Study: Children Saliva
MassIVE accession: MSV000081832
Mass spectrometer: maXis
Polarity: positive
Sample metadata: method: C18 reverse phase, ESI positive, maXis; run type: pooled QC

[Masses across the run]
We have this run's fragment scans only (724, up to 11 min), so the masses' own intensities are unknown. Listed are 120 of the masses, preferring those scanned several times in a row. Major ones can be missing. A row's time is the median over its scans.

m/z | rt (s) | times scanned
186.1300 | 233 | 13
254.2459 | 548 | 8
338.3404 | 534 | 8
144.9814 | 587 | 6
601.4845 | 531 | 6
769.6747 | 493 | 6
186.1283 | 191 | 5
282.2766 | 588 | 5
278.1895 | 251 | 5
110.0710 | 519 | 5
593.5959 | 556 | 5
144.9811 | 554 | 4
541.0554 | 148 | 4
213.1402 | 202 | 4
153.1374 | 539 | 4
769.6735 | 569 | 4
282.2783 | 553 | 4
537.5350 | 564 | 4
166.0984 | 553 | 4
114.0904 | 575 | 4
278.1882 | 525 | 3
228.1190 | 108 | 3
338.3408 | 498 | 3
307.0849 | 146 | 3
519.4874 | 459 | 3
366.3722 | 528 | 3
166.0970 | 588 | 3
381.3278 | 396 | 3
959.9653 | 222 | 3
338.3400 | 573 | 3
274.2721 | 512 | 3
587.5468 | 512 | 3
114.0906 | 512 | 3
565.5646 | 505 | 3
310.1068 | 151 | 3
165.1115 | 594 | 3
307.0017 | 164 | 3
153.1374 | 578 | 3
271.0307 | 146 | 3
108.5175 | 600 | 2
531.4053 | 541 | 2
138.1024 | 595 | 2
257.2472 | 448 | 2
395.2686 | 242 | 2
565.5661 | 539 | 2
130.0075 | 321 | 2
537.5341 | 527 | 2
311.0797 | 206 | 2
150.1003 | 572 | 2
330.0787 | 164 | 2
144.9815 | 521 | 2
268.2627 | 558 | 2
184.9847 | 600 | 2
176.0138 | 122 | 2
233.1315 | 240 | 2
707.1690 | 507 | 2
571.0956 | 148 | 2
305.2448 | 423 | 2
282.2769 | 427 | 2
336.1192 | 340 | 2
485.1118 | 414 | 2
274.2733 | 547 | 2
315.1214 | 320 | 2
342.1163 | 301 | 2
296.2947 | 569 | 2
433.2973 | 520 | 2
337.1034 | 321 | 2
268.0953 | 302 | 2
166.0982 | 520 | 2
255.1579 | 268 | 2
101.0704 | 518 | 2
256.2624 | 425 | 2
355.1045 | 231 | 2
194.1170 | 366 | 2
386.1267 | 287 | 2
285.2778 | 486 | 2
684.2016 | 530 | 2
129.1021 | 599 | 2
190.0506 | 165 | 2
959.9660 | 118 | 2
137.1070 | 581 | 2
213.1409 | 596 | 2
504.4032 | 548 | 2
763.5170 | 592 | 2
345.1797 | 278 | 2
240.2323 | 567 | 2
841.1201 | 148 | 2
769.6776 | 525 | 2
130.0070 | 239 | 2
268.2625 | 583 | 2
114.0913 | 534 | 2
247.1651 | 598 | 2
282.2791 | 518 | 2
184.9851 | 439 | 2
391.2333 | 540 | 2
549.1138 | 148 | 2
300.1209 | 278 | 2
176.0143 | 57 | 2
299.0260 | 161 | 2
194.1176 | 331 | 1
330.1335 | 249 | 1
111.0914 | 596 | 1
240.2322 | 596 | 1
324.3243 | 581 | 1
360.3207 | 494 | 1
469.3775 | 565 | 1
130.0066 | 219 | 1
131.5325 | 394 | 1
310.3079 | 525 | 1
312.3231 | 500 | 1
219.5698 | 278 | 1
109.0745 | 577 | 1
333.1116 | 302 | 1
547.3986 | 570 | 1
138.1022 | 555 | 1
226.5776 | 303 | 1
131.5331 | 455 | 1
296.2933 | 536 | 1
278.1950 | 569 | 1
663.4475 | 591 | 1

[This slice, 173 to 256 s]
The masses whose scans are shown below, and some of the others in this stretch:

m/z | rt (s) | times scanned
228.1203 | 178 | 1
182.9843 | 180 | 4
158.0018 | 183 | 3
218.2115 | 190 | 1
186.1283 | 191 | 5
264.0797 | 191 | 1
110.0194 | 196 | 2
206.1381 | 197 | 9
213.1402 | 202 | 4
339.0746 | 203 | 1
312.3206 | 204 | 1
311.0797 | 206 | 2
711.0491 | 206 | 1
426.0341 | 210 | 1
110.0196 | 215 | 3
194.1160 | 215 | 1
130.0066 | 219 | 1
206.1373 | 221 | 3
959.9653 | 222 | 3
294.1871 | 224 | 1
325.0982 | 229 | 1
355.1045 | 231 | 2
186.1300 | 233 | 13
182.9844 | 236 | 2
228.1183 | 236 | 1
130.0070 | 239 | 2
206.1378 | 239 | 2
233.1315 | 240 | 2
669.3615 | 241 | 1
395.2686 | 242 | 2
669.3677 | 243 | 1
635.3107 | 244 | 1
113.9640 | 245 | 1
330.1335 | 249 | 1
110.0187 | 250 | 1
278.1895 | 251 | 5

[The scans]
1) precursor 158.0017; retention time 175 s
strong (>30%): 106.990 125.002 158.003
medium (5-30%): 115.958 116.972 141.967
Probably not a sample metabolite as such: calcium adduct ion, CaC6H7ONa+. Confidence 0.69.

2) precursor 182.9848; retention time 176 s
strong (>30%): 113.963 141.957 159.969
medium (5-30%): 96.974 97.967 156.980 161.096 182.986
Reads as inorganic or metal-containing ion. Confidence 0.80.

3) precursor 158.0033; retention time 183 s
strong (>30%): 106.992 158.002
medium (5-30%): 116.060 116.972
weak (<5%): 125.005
Reads as inorganic or metal-containing ion. A better scan would help confirm this. Confidence 0.61.

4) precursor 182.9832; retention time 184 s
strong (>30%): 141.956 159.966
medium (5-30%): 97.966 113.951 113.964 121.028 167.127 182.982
Reads as inorganic or metal-containing ion. Confidence 0.80.

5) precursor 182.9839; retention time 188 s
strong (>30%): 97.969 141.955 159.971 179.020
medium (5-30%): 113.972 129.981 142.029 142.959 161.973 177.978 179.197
Reads as inorganic or metal-containing ion. A better scan would help confirm this. Confidence 0.60.

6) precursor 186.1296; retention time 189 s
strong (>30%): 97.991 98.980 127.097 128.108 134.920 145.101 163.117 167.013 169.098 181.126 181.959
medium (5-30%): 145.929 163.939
Small ions: 145.101 C11H13+. No formula scored well. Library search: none.

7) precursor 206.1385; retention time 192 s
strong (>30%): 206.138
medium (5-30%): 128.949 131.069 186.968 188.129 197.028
Tentative composition C9H20NO4+.

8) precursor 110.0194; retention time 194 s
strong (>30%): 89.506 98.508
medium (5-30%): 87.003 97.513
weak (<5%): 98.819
Reads as inorganic or metal-containing ion. A better scan would help confirm this. Confidence 0.77.

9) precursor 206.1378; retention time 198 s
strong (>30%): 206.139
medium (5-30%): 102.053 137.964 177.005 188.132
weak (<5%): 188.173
Tentative composition C9H20NO4+. A better scan would help confirm this.

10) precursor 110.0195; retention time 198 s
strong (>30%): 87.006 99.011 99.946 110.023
Reads as inorganic or metal-containing ion. A better scan would help confirm this. Confidence 0.75.

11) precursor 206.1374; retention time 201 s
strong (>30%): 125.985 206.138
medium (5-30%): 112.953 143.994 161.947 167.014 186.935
Tentative composition C9H20NO4+. A better scan would help confirm this.

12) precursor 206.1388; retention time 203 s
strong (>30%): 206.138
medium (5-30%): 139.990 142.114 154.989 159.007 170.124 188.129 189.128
Likely formula C9H19NO4 ([M+H]+, ion C9H20NO4+).

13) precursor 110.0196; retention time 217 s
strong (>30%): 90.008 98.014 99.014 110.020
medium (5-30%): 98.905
Reads as inorganic or metal-containing ion. A better scan would help confirm this. Confidence 0.80.

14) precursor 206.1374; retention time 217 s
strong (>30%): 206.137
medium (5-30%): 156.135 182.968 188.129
Tentative composition C9H20NO4+. A better scan would help confirm this.

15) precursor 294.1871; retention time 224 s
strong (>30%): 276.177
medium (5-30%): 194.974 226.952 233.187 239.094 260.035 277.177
Losses from the precursor: H2O to 276.177. Ranked ion formulas (unconfirmed): C17H28NOS+, score 0.11. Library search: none.

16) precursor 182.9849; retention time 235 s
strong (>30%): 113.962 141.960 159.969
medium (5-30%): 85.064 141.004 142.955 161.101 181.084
Reads as inorganic or metal-containing ion. Confidence 0.80.

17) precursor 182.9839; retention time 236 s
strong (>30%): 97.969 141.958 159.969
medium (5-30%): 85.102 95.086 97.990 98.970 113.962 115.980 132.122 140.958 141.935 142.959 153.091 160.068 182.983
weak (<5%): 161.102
Reads as inorganic or metal-containing ion. A better scan would help confirm this. Confidence 0.64.

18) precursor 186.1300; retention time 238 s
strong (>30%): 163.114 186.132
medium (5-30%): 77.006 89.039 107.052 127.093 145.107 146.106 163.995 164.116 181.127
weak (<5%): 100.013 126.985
Small ions: 89.039 C7H5+. No formula scored well. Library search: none.

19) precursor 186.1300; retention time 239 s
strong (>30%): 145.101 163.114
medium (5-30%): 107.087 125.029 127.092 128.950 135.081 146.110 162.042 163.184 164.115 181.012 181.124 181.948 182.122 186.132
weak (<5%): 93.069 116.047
No formula scored well. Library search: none.

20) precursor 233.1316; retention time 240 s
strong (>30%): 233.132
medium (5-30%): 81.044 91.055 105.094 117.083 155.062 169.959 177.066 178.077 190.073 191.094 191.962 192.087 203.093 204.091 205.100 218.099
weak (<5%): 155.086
Losses from the precursor: C2H4 to 205.100. Small ions: 155.086 C12H11+, 91.055 C7H7+. Often a marker: 91.055 (benzyl or tropylium); isomers are possible. No formula scored well. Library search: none.

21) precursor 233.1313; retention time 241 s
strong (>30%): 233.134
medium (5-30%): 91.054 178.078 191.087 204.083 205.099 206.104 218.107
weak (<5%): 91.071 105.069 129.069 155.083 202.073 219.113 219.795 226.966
Tentative composition C18H17+. The call may need more than this one scan.

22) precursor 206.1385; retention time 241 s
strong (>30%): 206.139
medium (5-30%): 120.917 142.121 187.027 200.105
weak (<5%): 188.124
Ion formula C9H20NO4+; adduct and structure open. A better scan would help confirm this.

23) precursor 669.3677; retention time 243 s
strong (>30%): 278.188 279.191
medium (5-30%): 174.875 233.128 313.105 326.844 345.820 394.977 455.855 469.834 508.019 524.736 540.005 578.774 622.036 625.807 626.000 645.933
Tentative composition C42H50N2NaO4+. A better scan would help confirm this. Some main peaks are unassigned, so the spectrum may be mixed.

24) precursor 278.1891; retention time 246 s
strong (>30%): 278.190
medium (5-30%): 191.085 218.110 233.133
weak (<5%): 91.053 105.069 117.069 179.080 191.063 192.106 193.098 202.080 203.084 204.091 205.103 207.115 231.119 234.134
Tentative composition C20H24N+. A better scan would help confirm this. Confidence 0.88.
Annotated peaks:
  91.053 = C7H7+
  105.069 = C8H9+
  117.069 = C9H9+
  191.085 = C15H11+ loss of C5H13N
  233.133 = C18H17+ loss of C2H7N
  278.190 = precursor

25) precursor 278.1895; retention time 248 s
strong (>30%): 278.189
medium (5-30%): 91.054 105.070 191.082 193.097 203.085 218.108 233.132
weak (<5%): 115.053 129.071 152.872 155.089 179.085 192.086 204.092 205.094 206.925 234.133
Tentative composition C20H24N+. A better scan would help confirm this.

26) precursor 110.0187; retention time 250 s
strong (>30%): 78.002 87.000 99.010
Reads as inorganic or metal-containing ion. A better scan would help confirm this. Confidence 0.70.

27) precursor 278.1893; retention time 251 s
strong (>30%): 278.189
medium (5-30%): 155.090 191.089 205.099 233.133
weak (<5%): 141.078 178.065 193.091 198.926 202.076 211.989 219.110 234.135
Tentative composition C20H24N+.

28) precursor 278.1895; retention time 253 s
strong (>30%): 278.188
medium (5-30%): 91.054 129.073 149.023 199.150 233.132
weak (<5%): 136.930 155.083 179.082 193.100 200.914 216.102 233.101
Losses from the precursor: C2H7N to 233.132. Small ions: 91.054 C7H7+. Often a marker: 91.054 (benzyl or tropylium); isomers are possible. No formula scored well. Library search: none.

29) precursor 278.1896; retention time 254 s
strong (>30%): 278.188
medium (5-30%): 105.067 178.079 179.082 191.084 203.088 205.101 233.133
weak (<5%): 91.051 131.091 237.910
Ion formula C20H24N+; adduct and structure open. A better scan would help confirm this.

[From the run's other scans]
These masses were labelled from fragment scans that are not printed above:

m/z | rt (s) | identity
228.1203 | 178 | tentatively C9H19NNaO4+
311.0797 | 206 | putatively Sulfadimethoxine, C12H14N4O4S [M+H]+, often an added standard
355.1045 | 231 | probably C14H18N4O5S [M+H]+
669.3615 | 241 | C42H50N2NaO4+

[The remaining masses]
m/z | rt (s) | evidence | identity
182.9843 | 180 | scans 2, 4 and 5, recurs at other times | probably an inorganic or metal-containing ion (perhaps background, or a peak's tail)
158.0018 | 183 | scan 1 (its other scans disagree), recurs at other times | probably a calcium adduct ion (perhaps background, or a peak's tail)
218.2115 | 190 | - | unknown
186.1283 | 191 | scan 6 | unknown
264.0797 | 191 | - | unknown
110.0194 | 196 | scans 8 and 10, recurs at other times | probably an inorganic or metal-containing ion (perhaps background, or a peak's tail)
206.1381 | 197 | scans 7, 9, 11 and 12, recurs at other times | probably C9H19NO4 [M+H]+ (perhaps background, or a peak's tail)
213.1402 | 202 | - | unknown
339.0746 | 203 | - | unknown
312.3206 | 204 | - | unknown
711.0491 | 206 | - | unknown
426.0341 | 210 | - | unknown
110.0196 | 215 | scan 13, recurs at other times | probably an inorganic or metal-containing ion (perhaps background, or a peak's tail)
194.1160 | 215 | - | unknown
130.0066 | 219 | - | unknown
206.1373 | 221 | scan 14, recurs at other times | tentatively C9H20NO4+ (perhaps background, or a peak's tail)
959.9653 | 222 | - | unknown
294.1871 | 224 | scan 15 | unknown
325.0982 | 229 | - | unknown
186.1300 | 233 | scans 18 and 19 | unknown
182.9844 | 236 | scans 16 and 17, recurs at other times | probably an inorganic or metal-containing ion (perhaps background, or a peak's tail)
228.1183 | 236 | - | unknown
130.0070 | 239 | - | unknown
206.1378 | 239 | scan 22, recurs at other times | probably C9H20NO4+ (perhaps background, or a peak's tail)
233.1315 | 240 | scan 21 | tentatively C18H17+
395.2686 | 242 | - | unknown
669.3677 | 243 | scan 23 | tentatively C42H50N2NaO4+ (the spectrum may be mixed)
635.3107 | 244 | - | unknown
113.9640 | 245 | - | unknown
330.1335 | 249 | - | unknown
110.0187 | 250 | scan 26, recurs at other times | probably an inorganic or metal-containing ion (perhaps background, or a peak's tail)
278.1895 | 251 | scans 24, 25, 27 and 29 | tentatively C20H24N+